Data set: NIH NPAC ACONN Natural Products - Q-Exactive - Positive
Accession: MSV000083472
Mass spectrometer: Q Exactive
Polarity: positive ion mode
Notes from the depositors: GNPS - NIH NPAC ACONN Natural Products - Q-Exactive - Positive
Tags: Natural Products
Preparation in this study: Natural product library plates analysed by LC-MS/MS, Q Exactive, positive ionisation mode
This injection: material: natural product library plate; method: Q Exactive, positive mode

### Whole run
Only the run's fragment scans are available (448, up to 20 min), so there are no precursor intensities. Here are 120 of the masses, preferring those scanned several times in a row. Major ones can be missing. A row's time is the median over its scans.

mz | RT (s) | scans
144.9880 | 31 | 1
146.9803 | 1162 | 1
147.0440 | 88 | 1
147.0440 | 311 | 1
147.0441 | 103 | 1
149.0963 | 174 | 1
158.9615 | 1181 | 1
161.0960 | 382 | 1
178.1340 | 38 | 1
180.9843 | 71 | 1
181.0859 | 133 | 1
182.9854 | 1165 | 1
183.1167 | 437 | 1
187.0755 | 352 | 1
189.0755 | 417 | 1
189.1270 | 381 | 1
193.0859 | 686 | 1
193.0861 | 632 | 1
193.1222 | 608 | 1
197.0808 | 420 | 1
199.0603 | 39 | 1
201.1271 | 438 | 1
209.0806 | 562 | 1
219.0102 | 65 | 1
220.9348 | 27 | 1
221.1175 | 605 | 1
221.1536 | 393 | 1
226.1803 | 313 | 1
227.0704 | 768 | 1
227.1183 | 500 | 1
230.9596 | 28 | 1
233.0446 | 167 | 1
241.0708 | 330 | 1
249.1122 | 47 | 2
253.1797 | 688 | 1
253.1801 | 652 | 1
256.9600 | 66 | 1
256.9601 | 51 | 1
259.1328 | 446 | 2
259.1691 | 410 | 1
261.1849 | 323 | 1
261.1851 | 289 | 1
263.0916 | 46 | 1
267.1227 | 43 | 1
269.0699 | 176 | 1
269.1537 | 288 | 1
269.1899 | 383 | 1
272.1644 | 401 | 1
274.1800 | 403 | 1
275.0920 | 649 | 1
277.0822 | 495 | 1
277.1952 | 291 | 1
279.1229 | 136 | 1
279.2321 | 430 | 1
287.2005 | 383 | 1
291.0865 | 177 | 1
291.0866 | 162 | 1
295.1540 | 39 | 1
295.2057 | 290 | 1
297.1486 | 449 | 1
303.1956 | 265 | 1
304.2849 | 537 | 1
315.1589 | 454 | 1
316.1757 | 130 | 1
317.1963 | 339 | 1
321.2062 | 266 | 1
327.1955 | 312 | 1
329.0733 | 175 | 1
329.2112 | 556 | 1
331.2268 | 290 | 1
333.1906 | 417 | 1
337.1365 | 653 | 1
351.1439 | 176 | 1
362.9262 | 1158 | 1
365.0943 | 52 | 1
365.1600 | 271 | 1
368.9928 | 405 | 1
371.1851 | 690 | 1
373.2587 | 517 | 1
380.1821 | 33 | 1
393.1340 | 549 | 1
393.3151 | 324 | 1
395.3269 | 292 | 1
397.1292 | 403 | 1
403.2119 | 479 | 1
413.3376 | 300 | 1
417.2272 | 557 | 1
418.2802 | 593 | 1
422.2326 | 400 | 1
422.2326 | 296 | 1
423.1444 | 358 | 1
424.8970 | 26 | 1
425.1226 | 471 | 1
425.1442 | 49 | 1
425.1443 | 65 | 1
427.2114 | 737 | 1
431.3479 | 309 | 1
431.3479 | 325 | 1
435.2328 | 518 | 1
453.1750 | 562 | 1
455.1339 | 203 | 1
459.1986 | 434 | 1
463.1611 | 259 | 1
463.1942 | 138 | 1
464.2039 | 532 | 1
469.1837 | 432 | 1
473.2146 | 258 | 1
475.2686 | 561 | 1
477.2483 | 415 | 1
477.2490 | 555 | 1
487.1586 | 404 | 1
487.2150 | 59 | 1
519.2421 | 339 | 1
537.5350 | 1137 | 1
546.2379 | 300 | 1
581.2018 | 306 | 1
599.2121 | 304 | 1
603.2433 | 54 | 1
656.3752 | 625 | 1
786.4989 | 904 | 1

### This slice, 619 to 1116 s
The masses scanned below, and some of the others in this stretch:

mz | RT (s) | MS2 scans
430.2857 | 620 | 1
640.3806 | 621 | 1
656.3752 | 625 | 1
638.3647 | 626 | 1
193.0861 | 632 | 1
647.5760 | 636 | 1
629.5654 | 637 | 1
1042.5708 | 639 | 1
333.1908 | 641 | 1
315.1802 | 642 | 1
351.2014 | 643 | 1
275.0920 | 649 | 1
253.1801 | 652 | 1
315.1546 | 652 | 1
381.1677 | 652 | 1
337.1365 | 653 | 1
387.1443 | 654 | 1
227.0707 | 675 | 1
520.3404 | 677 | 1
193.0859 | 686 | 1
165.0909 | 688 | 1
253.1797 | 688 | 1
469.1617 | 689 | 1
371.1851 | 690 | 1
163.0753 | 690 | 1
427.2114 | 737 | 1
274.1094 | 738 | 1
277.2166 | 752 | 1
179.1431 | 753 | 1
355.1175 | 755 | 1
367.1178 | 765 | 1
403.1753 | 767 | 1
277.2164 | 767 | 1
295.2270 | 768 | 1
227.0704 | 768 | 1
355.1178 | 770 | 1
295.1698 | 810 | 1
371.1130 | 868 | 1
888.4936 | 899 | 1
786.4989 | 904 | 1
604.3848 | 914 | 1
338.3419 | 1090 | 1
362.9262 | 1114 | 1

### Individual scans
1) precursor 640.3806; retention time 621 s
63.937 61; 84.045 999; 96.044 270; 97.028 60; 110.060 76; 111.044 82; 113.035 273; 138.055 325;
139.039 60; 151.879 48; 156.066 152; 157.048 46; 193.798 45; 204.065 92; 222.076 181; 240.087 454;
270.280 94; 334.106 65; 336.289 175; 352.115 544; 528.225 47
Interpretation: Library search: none. Candidate ion formulas, none certain: C32H54N3O10+, score 0.33. Small ions: 156.066 C7H10NO3+, 139.039 C7H7O3+, 138.055 C7H8NO2+, 113.035 C4H5N2O2+, 111.044 C6H7O2+, 110.060 C6H8NO+, 97.028 C5H5O2+, 96.044 C5H6NO+, 84.045 C4H6NO+. Commonly read as 84.045 (glutamate or glutamine fragment), though other structures fit.

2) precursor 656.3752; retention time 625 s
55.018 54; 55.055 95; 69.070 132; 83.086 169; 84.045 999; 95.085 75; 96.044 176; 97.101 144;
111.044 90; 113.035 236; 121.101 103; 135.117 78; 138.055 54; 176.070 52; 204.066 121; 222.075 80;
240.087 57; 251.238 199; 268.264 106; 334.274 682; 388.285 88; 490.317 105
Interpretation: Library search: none. Candidate ion formulas, none certain: C32H54N3O11+, score 0.62. Assuming C32H54N3O11+: fragment formulas: 490.317 C28H44NO6+, 388.285 C24H38NO3+, 334.274 C21H36NO2+, 268.264 C17H34NO+, 251.238 C17H31O+, 240.087 C11H14NO5+, 222.075 C11H12NO4+, 204.066 C11H10NO3+, 176.070 C10H10NO2+, 138.055 C7H8NO2+, 135.117 C10H15+, 121.101 C9H13+, 113.035 C4H5N2O2+, 111.044 C6H7O2+, 97.101 C7H13+, 96.044 C5H6NO+, 95.085 C7H11+, 84.045 C4H6NO+, 83.086 C6H11+, 69.070 C5H9+, 55.055 C4H7+, 55.018 C3H3O+.

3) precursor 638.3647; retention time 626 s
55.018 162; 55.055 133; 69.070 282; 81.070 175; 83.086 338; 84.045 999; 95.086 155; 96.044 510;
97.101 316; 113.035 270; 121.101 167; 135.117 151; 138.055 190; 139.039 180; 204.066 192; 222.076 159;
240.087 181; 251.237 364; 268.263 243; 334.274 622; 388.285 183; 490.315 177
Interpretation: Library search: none. Formula: undetermined. Small ions: 139.039 C7H7O3+, 138.055 C7H8NO2+, 135.117 C10H15+, 121.101 C9H13+, 113.035 C4H5N2O2+, 97.101 C7H13+, 96.044 C5H6NO+, 95.086 C7H11+, 84.045 C4H6NO+, 83.086 C6H11+, 81.070 C6H9+, 69.070 C5H9+, 55.055 C4H7+. Commonly read as 84.045 (glutamate or glutamine fragment), though other structures fit.

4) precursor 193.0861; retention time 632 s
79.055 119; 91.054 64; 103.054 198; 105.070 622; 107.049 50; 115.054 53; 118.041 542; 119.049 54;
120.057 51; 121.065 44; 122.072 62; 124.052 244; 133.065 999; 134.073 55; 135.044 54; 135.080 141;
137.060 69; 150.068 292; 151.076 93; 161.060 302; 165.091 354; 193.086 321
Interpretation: Ion formula C11H13O3+; adduct and structure open.
Peak formulas, by exact mass:
- 79.055 C6H7+
- 91.054 C7H7+
- 103.054 C8H7+ (loss of C3H6O3)
- 105.070 C8H9+ (loss of C3H4O3)
- 107.049 C7H7O+ (loss of C4H6O2)
- 115.054 C9H7+ (loss of C2H6O3)
- 118.041 C8H6O+•
- 119.049 C8H7O+ (loss of C3H6O2)
- 121.065 C8H9O+ (loss of C3H4O2)
- 124.052 C7H8O2+•
- 133.065 C9H9O+ (loss of C2H4O2)
- 135.044 C8H7O2+ (loss of C3H6O)
- 135.080 C9H11O+ (loss of C2H2O2)
- 137.060 C8H9O2+ (loss of C3H4O)
- 150.068 C9H10O2+•
- 151.076 C9H11O2+ (loss of C2H2O)
- 161.060 C10H9O2+ (loss of CH4O)
- 165.091 C10H13O2+ (loss of CO)
- 193.086 C11H13O3+ precursor

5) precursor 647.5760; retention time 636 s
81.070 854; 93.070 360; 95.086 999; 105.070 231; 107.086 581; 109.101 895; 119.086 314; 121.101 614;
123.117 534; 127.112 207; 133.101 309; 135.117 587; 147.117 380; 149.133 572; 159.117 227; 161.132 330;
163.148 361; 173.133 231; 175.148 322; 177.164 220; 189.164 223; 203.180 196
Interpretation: Formula only (level 4): ion C45H75O2+; adduct uncertain.
Peak formulas, by exact mass:
- 81.070 C6H9+
- 93.070 C7H9+
- 95.086 C7H11+
- 105.070 C8H9+
- 107.086 C8H11+
- 109.101 C8H13+
- 119.086 C9H11+
- 121.101 C9H13+
- 123.117 C9H15+
- 127.112 C8H15O+
- 133.101 C10H13+
- 135.117 C10H15+
- 147.117 C11H15+
- 149.133 C11H17+
- 159.117 C12H15+
- 161.132 C12H17+
- 163.148 C12H19+
- 173.133 C13H17+
- 175.148 C13H19+
- 177.164 C13H21+
- 189.164 C14H21+
- 203.180 C15H23+

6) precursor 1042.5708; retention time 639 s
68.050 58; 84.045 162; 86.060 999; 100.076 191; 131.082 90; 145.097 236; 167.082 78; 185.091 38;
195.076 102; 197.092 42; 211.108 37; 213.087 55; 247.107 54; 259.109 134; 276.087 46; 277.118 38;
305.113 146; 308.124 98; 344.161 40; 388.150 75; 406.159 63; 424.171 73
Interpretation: Ion formula C52H80N7O15+; adduct and structure open. Class: Carboxylic acids and derivatives.
Peak formulas, by exact mass:
- 68.050 C4H6N+
- 84.045 C4H6NO+
- 86.060 C4H8NO+
- 100.076 C5H10NO+
- 131.082 C5H11N2O2+
- 145.097 C6H13N2O2+
- 167.082 C8H11N2O2+
- 195.076 C9H11N2O3+
- 197.092 C9H13N2O3+
- 213.087 C9H13N2O4+
- 247.107 C13H15N2O3+
- 276.087 C14H14NO5+
- 305.113 C15H17N2O5+
- 388.150 C19H22N3O6+
- 406.159 C31H20N+

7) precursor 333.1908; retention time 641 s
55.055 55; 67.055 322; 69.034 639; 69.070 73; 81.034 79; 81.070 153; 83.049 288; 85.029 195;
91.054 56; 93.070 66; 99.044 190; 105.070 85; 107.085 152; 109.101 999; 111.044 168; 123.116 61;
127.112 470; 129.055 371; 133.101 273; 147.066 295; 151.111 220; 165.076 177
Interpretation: Ion formula C16H29O7+; adduct and structure open. Another ion of the same compound would help confirm this.
Peak formulas, by exact mass:
- 55.055 C4H7+
- 67.055 C5H7+
- 69.034 C4H5O+
- 69.070 C5H9+
- 81.034 C5H5O+
- 81.070 C6H9+
- 83.049 C5H7O+
- 85.029 C4H5O2+
- 91.054 C7H7+
- 93.070 C7H9+
- 99.044 C5H7O2+
- 105.070 C8H9+
- 107.085 C8H11+
- 109.101 C8H13+
- 111.044 C6H7O2+
- 123.116 C9H15+
- 127.112 C8H15O+
- 129.055 C6H9O3+
- 133.101 C10H13+
- 147.066 C6H11O4+
- 151.111 C10H15O+
- 165.076 C6H13O5+

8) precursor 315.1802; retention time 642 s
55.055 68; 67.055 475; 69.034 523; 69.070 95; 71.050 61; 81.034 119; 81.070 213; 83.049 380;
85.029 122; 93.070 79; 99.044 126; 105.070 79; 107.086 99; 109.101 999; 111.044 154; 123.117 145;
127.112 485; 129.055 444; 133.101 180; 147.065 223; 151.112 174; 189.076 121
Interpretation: Ion formula C16H27O6+; adduct and structure open.
Peak formulas, by exact mass:
- 55.055 C4H7+
- 67.055 C5H7+
- 69.034 C4H5O+
- 69.070 C5H9+
- 71.050 C4H7O+
- 81.034 C5H5O+
- 81.070 C6H9+
- 83.049 C5H7O+
- 85.029 C4H5O2+
- 93.070 C7H9+
- 99.044 C5H7O2+
- 105.070 C8H9+
- 107.086 C8H11+
- 109.101 C8H13+
- 111.044 C6H7O2+
- 123.117 C9H15+
- 127.112 C8H15O+
- 129.055 C6H9O3+
- 133.101 C10H13+
- 147.065 C6H11O4+
- 151.112 C10H15O+
- 189.076 C8H13O5+

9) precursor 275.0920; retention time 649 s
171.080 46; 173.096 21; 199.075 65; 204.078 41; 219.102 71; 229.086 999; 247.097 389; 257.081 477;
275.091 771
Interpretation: Ion formula C15H15O5+; adduct and structure open.
Peak formulas, by exact mass:
- 171.080 C12H11O+
- 199.075 C13H11O2+ (loss of C2H4O3)
- 219.102 C13H15O3+ (loss of C2O2)
- 229.086 C14H13O3+ (loss of CH2O2)
- 247.097 C14H15O4+ (loss of CO)
- 257.081 C15H13O4+ (loss of H2O)
- 275.091 C15H15O5+ precursor

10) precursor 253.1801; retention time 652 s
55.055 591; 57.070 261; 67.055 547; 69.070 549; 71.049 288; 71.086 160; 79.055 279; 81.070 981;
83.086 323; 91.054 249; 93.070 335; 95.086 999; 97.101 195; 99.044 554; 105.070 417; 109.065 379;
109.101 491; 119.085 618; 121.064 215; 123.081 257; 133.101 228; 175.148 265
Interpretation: Ion formula C15H25O3+; adduct and structure open.
Peak formulas, by exact mass:
- 55.055 C4H7+
- 57.070 C4H9+
- 67.055 C5H7+
- 69.070 C5H9+
- 71.049 C4H7O+
- 71.086 C5H11+
- 79.055 C6H7+
- 81.070 C6H9+
- 83.086 C6H11+
- 91.054 C7H7+
- 93.070 C7H9+
- 95.086 C7H11+
- 97.101 C7H13+
- 99.044 C5H7O2+
- 105.070 C8H9+
- 109.065 C7H9O+
- 109.101 C8H13+
- 119.085 C9H11+
- 121.064 C8H9O+
- 123.081 C8H11O+
- 133.101 C10H13+
- 175.148 C13H19+ (loss of C2H6O3)

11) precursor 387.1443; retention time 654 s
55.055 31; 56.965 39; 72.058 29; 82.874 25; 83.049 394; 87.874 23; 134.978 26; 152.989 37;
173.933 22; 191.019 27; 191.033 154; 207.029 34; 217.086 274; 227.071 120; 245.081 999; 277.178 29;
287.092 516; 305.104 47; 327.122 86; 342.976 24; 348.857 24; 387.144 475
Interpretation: Ion C21H23O7+, likely [M+H]+ of C21H22O7; structure open. Class: Coumarins and derivatives.
Chance of each structure for C21H22O7 [M+H]+:
- CC(=O)OC(C)(C)C1Oc2cc3oc(=O)ccc3cc2C1OC(=O)C=C(C)C, p=11%
- CC=C(C)C(=O)OC1c2cc3ccc(=O)oc3cc2OC1C(C)(C)OC(C)=O, p=8%
- not listed, p=81%
Peak formulas, by exact mass:
- 83.049 C5H7O+
- 191.033 C10H7O4+
- 217.086 C13H13O3+
- 227.071 C14H11O3+
- 245.081 C14H13O4+
- 287.092 C16H15O5+
- 327.122 C19H19O5+ (loss of C2H4O2)
- 387.144 C21H23O7+ precursor

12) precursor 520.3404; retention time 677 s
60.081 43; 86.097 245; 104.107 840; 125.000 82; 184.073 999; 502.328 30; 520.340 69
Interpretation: Level 3: LPC 18:2 | C26H50NO7P | [M+H]+. Double-bond position and branching are not determined.
Peak formulas, by exact mass:
- 60.081 C3H10N+
- 86.097 C5H12N+
- 104.107 C5H14NO+
- 125.000 C2H6O4P+
- 184.073 C5H15NO4P+
- 520.340 C26H51NO7P+ precursor

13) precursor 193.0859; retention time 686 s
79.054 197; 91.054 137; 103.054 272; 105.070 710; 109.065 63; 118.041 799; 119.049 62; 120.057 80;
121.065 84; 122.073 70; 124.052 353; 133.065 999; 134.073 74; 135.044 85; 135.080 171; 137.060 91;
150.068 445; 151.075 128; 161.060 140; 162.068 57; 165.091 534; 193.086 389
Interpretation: Ion formula C11H13O3+; adduct and structure open.
Peak formulas, by exact mass:
- 79.054 C6H7+
- 91.054 C7H7+
- 103.054 C8H7+ (loss of C3H6O3)
- 105.070 C8H9+ (loss of C3H4O3)
- 109.065 C7H9O+ (loss of C4H4O2)
- 118.041 C8H6O+•
- 119.049 C8H7O+ (loss of C3H6O2)
- 121.065 C8H9O+ (loss of C3H4O2)
- 124.052 C7H8O2+•
- 133.065 C9H9O+ (loss of C2H4O2)
- 135.044 C8H7O2+ (loss of C3H6O)
- 135.080 C9H11O+ (loss of C2H2O2)
- 137.060 C8H9O2+ (loss of C3H4O)
- 150.068 C9H10O2+•
- 151.075 C9H11O2+ (loss of C2H2O)
- 161.060 C10H9O2+ (loss of CH4O)
- 165.091 C10H13O2+ (loss of CO)
- 193.086 C11H13O3+ precursor

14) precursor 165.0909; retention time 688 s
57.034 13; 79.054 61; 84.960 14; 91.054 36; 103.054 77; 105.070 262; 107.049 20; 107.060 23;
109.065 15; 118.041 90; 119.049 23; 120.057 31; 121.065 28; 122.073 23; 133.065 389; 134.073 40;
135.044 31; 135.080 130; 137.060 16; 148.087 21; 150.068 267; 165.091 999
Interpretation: Ion formula C10H13O2+; adduct and structure open.
Peak formulas, by exact mass:
- 79.054 C6H7+ (loss of C4H6O2)
- 91.054 C7H7+ (loss of C3H6O2)
- 103.054 C8H7+ (loss of C2H6O2)
- 105.070 C8H9+ (loss of C2H4O2)
- 107.049 C7H7O+ (loss of C3H6O)
- 118.041 C8H6O+•
- 119.049 C8H7O+ (loss of C2H6O)
- 121.065 C8H9O+ (loss of C2H4O)
- 133.065 C9H9O+ (loss of CH4O)
- 134.073 C9H10O+•
- 135.044 C8H7O2+ (loss of C2H6)
- 135.080 C9H11O+ (loss of CH2O)
- 150.068 C9H10O2+•
- 165.091 C10H13O2+ precursor

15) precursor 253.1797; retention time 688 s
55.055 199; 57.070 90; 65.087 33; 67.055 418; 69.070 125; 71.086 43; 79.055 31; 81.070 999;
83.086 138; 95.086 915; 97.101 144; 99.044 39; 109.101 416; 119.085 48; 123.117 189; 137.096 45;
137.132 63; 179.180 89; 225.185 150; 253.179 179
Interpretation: Ion formula C15H25O3+; adduct and structure open.
Peak formulas, by exact mass:
- 55.055 C4H7+
- 57.070 C4H9+
- 67.055 C5H7+
- 69.070 C5H9+
- 71.086 C5H11+
- 81.070 C6H9+
- 83.086 C6H11+
- 95.086 C7H11+
- 97.101 C7H13+
- 109.101 C8H13+
- 119.085 C9H11+
- 123.117 C9H15+
- 137.096 C9H13O+
- 137.132 C10H17+
- 179.180 C13H23+ (loss of C2H2O3)
- 225.185 C14H25O2+ (loss of CO)
- 253.179 C15H25O3+ precursor

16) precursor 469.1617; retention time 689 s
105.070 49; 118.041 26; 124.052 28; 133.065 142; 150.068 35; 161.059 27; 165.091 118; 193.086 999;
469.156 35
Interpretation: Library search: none. Candidate ion formulas, none certain: C22H30O9P+, score 0.26; C24H25N2O8+, score 0.11; C27H26NaO6+, score 0.11.

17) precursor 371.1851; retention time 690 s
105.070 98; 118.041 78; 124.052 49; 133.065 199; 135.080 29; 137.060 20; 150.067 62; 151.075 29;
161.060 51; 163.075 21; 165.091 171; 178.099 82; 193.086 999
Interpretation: Tentatively C=CCc1cc(OC)c(OC(C)C(O)c2ccc(OC)c(OC)c2)c(OC)c1 or a related isomer (C22H28O6, [M+H-H2O]+).
Chance of each structure for C22H28O6 [M+H-H2O]+:
- C=CCc1cc(OC)c(OC(C)C(O)c2ccc(OC)c(OC)c2)c(OC)c1, p=34%
- C=CCc1cc(OC)c(OC(C)C(OC)c2ccc(O)c(OC)c2)c(OC)c1, p=11%
- not listed, p=55%
Peak formulas, by exact mass:
- 105.070 C8H9+
- 133.065 C9H9O+
- 161.060 C10H9O2+
- 165.091 C10H13O2+
- 193.086 C11H13O3+

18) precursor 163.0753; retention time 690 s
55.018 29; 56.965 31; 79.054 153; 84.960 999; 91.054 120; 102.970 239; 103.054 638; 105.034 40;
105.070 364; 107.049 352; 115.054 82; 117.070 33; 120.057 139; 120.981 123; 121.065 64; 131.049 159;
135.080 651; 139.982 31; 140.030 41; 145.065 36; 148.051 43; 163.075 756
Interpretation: Ion formula C10H11O2+; adduct and structure open.
Peak formulas, by exact mass:
- 79.054 C6H7+ (loss of C4H4O2)
- 91.054 C7H7+ (loss of C3H4O2)
- 103.054 C8H7+ (loss of C2H4O2)
- 105.070 C8H9+ (loss of C2H2O2)
- 107.049 C7H7O+ (loss of C3H4O)
- 115.054 C9H7+ (loss of CH4O2)
- 120.057 C8H8O+•
- 121.065 C8H9O+ (loss of C2H2O)
- 131.049 C9H7O+ (loss of CH4O)
- 135.080 C9H11O+ (loss of CO)
- 163.075 C10H11O2+ precursor

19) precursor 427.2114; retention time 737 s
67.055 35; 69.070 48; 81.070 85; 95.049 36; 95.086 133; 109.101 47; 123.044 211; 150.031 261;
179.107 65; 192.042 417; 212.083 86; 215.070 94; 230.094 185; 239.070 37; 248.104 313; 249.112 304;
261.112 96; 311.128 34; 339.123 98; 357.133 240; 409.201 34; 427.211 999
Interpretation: [M+H]+, C25H30O6, CCCCCc1cc2cc(O)cc(Oc3c(O)cc(O)cc3CCCCC)c2c(=O)o1, 8-(2,4-dihydroxy-6-pentylphenoxy)-6-hydroxy-3-pentylisochromen-1-one [level 2]. Compound class: Phenylpropanoids and polyketides / Isocoumarins and derivatives.
Peak formulas, by exact mass:
- 69.070 C5H9+
- 81.070 C6H9+
- 95.086 C7H11+
- 109.101 C8H13+
- 123.044 C7H7O2+
- 150.031 C8H6O3+•
- 179.107 C11H15O2+ (*c1c(O)cc(O)cc1CCCCC)
- 192.042 C10H8O4+•
- 212.083 C14H12O2+•
- 215.070 C13H11O3+
- 230.094 C14H14O3+•
- 239.070 C15H11O3+
- 248.104 C14H16O4+•
- 249.112 C14H17O4+ (*Oc1cc(O)cc2cc(CCCCC)oc(=O)c12)
- 261.112 C15H17O4+
- 311.128 C19H19O4+
- 339.123 C20H19O5+ (loss of C5H12O)
- 357.133 C20H21O6+ (loss of C5H10)
- 409.201 C25H29O5+ (loss of H2O)
- 427.211 C25H31O6+ precursor

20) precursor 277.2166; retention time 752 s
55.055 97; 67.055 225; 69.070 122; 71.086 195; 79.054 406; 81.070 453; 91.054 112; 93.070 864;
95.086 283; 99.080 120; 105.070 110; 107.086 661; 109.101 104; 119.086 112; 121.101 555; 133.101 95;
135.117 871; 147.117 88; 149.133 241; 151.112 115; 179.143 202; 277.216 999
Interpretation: Ion formula C18H29O2+; adduct and structure open.
Peak formulas, by exact mass:
- 55.055 C4H7+
- 67.055 C5H7+
- 69.070 C5H9+
- 71.086 C5H11+
- 79.054 C6H7+
- 81.070 C6H9+
- 91.054 C7H7+
- 93.070 C7H9+
- 95.086 C7H11+
- 99.080 C6H11O+
- 105.070 C8H9+
- 107.086 C8H11+
- 109.101 C8H13+
- 119.086 C9H11+
- 121.101 C9H13+
- 133.101 C10H13+
- 135.117 C10H15+
- 147.117 C11H15+
- 149.133 C11H17+
- 151.112 C10H15O+
- 179.143 C12H19O+ (loss of C6H10O)
- 277.216 C18H29O2+ precursor

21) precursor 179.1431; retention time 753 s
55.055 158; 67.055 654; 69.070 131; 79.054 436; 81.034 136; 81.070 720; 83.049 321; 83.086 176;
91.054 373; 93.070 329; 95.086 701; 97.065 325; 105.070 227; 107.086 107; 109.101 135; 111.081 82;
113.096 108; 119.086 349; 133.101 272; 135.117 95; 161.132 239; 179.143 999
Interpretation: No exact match. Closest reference: FA 18:2 ([M+H-H2O]+ 263.2369), shifted by -84.0939 (-C6H12). (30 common, 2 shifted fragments) That gives C12H19O+. The formula is firmer than the structure.
Peak formulas, by exact mass:
- 55.055 C4H7+
- 67.055 C5H7+
- 69.070 C5H9+
- 79.054 C6H7+
- 81.070 C6H9+ (loss of C6H10O)
- 83.049 C5H7O+ (loss of C7H12)
- 83.086 C6H11+ (loss of C6H8O)
- 91.054 C7H7+ (loss of C5H12O)
- 93.070 C7H9+ (loss of C5H10O)
- 95.086 C7H11+ (loss of C5H8O)
- 97.065 C6H9O+ (loss of C6H10)
- 105.070 C8H9+ (loss of C4H10O)
- 107.086 C8H11+ (loss of C4H8O)
- 109.101 C8H13+ (loss of C4H6O)
- 111.081 C7H11O+ (loss of C5H8)
- 119.086 C9H11+ (loss of C3H8O)
- 133.101 C10H13+ (loss of C2H6O)
- 135.117 C10H15+ (loss of C2H4O)
- 161.132 C12H17+ (loss of H2O)
- 179.143 C12H19O+ precursor

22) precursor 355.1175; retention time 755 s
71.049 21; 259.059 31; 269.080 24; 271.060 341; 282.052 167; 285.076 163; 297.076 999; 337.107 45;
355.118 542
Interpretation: C20H18O6, seen as [M+H]+. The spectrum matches Chaetoxanthone B, COc1cccc2oc3cc4c(c(O)c3c(=O)c12)C1CCCC(C)(O4)O1 (MSI level 2). No standard was run, so an isomer is possible.
Peak formulas, by exact mass:
- 71.049 C4H7O+
- 259.059 C14H11O5+ (loss of C6H8O)
- 269.080 C16H13O4+ (loss of C4H6O2)
- 271.060 C15H11O5+ (loss of C5H8O)
- 282.052 C16H10O5+•
- 285.076 C16H13O5+ (loss of C4H6O)
- 297.076 C17H13O5+ (loss of C3H6O)
- 337.107 C20H17O5+ (loss of H2O)
- 355.118 C20H19O6+ precursor

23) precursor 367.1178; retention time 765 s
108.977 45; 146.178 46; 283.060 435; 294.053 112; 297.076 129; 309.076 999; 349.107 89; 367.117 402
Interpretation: Ion C21H19O6+, likely [M+H]+ of C21H18O6; structure open.
Peak formulas, by exact mass:
- 283.060 C16H11O5+ (loss of C5H8O)
- 294.053 C17H10O5+•
- 297.076 C17H13O5+ (loss of C4H6O)
- 309.076 C18H13O5+ (loss of C3H6O)
- 349.107 C21H17O5+ (loss of H2O)
- 367.117 C21H19O6+ precursor

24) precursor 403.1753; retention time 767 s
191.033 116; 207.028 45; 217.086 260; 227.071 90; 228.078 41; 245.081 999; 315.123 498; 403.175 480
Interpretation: [M+H]+ of [2-[2-(2-methylpropanoyloxy)propan-2-yl]-7-oxo-2,3-dihydrofuro[3,2-g]chromen-3-yl] 2-methylpropanoate (C22H26O7); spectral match. CC(C)C(=O)OC1c2cc3ccc(=O)oc3cc2OC1C(C)(C)OC(=O)C(C)C No standard was run, so an isomer is possible.
Peak formulas, by exact mass:
- 191.033 C10H7O4+
- 207.028 C10H7O5+
- 217.086 C13H13O3+
- 227.071 C14H11O3+
- 245.081 C14H13O4+
- 315.123 C18H19O5+ (loss of C4H8O2)
- 403.175 C22H27O7+ precursor

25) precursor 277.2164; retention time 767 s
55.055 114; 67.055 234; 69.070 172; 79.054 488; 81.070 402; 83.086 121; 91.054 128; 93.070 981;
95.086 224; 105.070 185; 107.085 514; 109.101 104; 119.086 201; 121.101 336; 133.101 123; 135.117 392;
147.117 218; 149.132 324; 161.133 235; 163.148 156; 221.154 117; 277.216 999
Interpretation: Ion formula C18H29O2+; adduct and structure open.
Peak formulas, by exact mass:
- 55.055 C4H7+
- 67.055 C5H7+
- 69.070 C5H9+
- 79.054 C6H7+
- 81.070 C6H9+
- 83.086 C6H11+
- 91.054 C7H7+
- 93.070 C7H9+
- 95.086 C7H11+
- 105.070 C8H9+
- 107.085 C8H11+
- 109.101 C8H13+
- 119.086 C9H11+
- 121.101 C9H13+
- 133.101 C10H13+
- 135.117 C10H15+
- 147.117 C11H15+
- 149.132 C11H17+
- 161.133 C12H17+
- 163.148 C12H19+
- 221.154 C14H21O2+ (loss of C4H8)
- 277.216 C18H29O2+ precursor

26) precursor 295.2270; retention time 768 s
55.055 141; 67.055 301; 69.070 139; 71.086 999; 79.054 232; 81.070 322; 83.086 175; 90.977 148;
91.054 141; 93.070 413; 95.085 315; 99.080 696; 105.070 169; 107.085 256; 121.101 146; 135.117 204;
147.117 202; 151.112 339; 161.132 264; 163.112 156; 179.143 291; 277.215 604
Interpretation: A weak lead: FA 18:3;O, C18H30O3, [M+H]+.
Peak formulas, by exact mass:
- 55.055 C4H7+
- 67.055 C5H7+
- 69.070 C5H9+
- 71.086 C5H11+
- 79.054 C6H7+
- 81.070 C6H9+
- 83.086 C6H11+
- 91.054 C7H7+
- 93.070 C7H9+
- 95.085 C7H11+
- 99.080 C6H11O+
- 105.070 C8H9+
- 107.085 C8H11+
- 121.101 C9H13+
- 135.117 C10H15+
- 147.117 C11H15+
- 151.112 C10H15O+
- 161.132 C12H17+
- 163.112 C11H15O+
- 179.143 C12H19O+
- 277.215 C18H29O2+ (loss of H2O)

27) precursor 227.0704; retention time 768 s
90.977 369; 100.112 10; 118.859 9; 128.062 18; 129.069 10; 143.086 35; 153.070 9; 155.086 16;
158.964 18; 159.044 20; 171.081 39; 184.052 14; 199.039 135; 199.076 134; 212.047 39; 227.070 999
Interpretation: Ion formula C14H11O3+; adduct and structure open.

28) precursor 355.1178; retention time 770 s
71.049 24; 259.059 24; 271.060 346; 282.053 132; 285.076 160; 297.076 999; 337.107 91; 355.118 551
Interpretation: Neutral formula C20H18O6 ([M+H]+); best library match Chaetoxanthone B, SMILES COc1cccc2oc3cc4c(c(O)c3c(=O)c12)C1CCCC(C)(O4)O1.
Peak formulas, by exact mass:
- 71.049 C4H7O+
- 271.060 C15H11O5+ (loss of C5H8O)
- 282.053 C16H10O5+•
- 285.076 C16H13O5+ (loss of C4H6O)
- 297.076 C17H13O5+ (loss of C3H6O)
- 337.107 C20H17O5+ (loss of H2O)
- 355.118 C20H19O6+ precursor

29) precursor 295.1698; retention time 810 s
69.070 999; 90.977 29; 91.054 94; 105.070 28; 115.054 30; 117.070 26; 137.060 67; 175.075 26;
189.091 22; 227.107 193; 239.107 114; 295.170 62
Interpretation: Tentatively Longistylin C, COc1cc(O)cc(C=Cc2ccccc2)c1CC=C(C)C or a related isomer (C20H22O2, [M+H]+). Class: Stilbenes.
Chance of each structure for C20H22O2 [M+H]+:
- Longistylin C, COc1cc(O)cc(C=Cc2ccccc2)c1CC=C(C)C, p=26%
- 5-methoxy-2-(3-methylbut-2-enyl)-3-(2-phenylethenyl)phenol, COc1cc(O)c(CC=C(C)C)c(C=Cc2ccccc2)c1 (in silico), p=4%
- not listed, p=70%
Peak formulas, by exact mass:
- 69.070 C5H9+
- 91.054 C7H7+
- 137.060 C8H9O2+
- 227.107 C15H15O2+ (loss of C5H8)
- 239.107 C16H15O2+ (loss of C4H8)
- 295.170 C20H23O2+ precursor

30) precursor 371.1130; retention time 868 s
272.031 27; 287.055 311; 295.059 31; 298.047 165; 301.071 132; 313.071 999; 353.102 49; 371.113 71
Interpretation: Ion C20H19O7+, likely [M+H]+ of C20H18O7; structure open. Class: Benzopyrans.
Peak formulas, by exact mass:
- 287.055 C15H11O6+ (loss of C5H8O)
- 298.047 C16H10O6+•
- 301.071 C16H13O6+ (loss of C4H6O)
- 313.071 C17H13O6+ (loss of C3H6O)
- 353.102 C20H17O6+ (loss of H2O)
- 371.113 C20H19O7+ precursor

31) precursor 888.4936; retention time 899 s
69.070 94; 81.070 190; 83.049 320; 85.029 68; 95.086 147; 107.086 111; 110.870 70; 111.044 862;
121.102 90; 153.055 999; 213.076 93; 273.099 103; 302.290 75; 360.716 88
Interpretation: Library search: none. Formula: undetermined. Small ions: 153.055 C8H9O3+, 121.102 C9H13+, 111.044 C6H7O2+, 107.086 C8H11+, 95.086 C7H11+, 85.029 C4H5O2+, 83.049 C5H7O+, 81.070 C6H9+, 69.070 C5H9+.

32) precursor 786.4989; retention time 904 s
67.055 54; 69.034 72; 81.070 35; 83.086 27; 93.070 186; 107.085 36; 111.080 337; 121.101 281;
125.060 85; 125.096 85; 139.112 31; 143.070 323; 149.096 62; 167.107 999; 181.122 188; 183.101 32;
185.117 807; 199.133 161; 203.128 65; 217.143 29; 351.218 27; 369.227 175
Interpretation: C41H68O13, [M+NH4]+, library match (level 2). SMILES CCC(O)CC1CCC(C(C)C(=O)OC(C)CC2CCC(C(C)C(=O)OC(C)CC3CCC(C(C)C(=O)OC(C)CC4CCC(C(C)C(=O)O)O4)O3)O2)O1 Isomers are not excluded. (Carboxylic acids and derivatives).
Peak formulas, by exact mass:
- 67.055 C5H7+
- 69.034 C4H5O+
- 81.070 C6H9+
- 83.086 C6H11+
- 93.070 C7H9+
- 107.085 C8H11+
- 111.080 C7H11O+
- 121.101 C9H13+
- 125.060 C7H9O2+
- 125.096 C8H13O+
- 139.112 C9H15O+
- 143.070 C7H11O3+ (*C1CCC(C(C)C(=O)O)O1)
- 149.096 C10H13O+
- 167.107 C10H15O2+
- 181.122 C11H17O2+
- 183.101 C10H15O3+
- 185.117 C10H17O3+ (*C(C)CC1CCC(C(C)C(=O)O)O1)
- 199.133 C11H19O3+ (*C(=O)C(C)C1CCC(CC(O)CC)O1)
- 203.128 C10H19O4+ (*OC(C)CC1CCC(C(C)C(=O)O)O1)
- 217.143 C11H21O4+ (*OC(=O)C(C)C1CCC(CC(O)CC)O1)
- 351.218 C20H31O5+
- 369.227 C20H33O6+ (*C(C)CC1CCC(C(C)C(=O)OC(C)CC2CCC(C(C)C(=O)O)O2)O1)

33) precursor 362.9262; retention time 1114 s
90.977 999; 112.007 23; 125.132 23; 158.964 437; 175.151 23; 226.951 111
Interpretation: Likely salt cluster ion.

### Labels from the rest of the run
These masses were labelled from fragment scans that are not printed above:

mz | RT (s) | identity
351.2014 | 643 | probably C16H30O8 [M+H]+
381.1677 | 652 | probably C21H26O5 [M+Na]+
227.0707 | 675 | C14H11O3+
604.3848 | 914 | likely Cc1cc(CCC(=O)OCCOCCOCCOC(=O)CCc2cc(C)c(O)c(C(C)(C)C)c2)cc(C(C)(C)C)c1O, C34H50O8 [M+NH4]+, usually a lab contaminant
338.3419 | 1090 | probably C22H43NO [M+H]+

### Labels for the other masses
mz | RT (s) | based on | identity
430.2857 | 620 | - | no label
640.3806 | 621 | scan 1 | no label
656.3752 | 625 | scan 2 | no label
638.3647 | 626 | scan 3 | no label
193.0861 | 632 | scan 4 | C11H13O3+
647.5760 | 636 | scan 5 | C45H75O2+
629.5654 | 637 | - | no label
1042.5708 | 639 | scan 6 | C52H80N7O15+
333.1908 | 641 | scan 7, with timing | probably [M+H-H2O]+ of the molecule that gives 351.2014 (C16H30O8)
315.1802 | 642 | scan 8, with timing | probably [M+H-2H2O]+ of the molecule that gives 351.2014 (C16H30O8)
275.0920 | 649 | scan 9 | C15H15O5+
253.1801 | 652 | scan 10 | C15H25O3+
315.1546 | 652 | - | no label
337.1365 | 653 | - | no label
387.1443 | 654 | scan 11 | probably C21H22O7 [M+H]+
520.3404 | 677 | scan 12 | LPC 18:2, C26H50NO7P [M+H]+
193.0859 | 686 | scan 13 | C11H13O3+
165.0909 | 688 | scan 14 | C10H13O2+
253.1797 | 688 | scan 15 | C15H25O3+
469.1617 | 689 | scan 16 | no label
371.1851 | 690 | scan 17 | tentatively C=CCc1cc(OC)c(OC(C)C(O)c2ccc(OC)c(OC)c2)c(OC)c1 or an isomer, C22H28O6 [M+H-H2O]+
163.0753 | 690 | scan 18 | C10H11O2+
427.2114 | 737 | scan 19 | putatively 8-(2,4-dihydroxy-6-pentylphenoxy)-6-hydroxy-3-pentylisochromen-1-one, C25H30O6 [M+H]+
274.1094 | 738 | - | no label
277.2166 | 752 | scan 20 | C18H29O2+
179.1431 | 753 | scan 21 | C12H19O+
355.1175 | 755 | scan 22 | putatively Chaetoxanthone B, C20H18O6 [M+H]+
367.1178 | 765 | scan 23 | probably C21H18O6 [M+H]+
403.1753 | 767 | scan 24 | putatively [2-[2-(2-methylpropanoyloxy)propan-2-yl]-7-oxo-2,3-dihydrofuro[3,2-g]chromen-3-yl] 2-methylpropanoate, C22H26O7 [M+H]+
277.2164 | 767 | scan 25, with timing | probably [M+H-H2O]+ of the molecule that gives 295.2270 (tentatively FA 18:3;O)
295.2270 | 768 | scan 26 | tentatively FA 18:3;O, C18H30O3 [M+H]+
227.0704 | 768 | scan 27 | probably C14H11O3+
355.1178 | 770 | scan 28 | putatively Chaetoxanthone B, C20H18O6 [M+H]+
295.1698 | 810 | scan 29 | tentatively Longistylin C or an isomer, C20H22O2 [M+H]+
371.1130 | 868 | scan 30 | probably C20H18O7 [M+H]+
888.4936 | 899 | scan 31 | no label
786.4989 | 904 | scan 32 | putatively CCC(O)CC1CCC(C(C)C(=O)OC(C)CC2CCC(C(C)C(=O)OC(C)CC3CCC(C(C)C(=O)OC(C)CC4CCC(C(C)C(=O)O)O4)O3)O2)O1, C41H68O13 [M+NH4]+
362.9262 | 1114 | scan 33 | probably a salt cluster ion

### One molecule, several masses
- At 643 s, 3 masses probably come from one molecule, C16H30O8: 351.2014 [M+H]+, 333.1908 [M+H-H2O]+ and 315.1802 [M+H-2H2O]+.
- At 768 s, 2 masses probably come from one molecule, tentatively FA 18:3;O (C18H30O3): 295.2270 [M+H]+ and 277.2164 [M+H-H2O]+.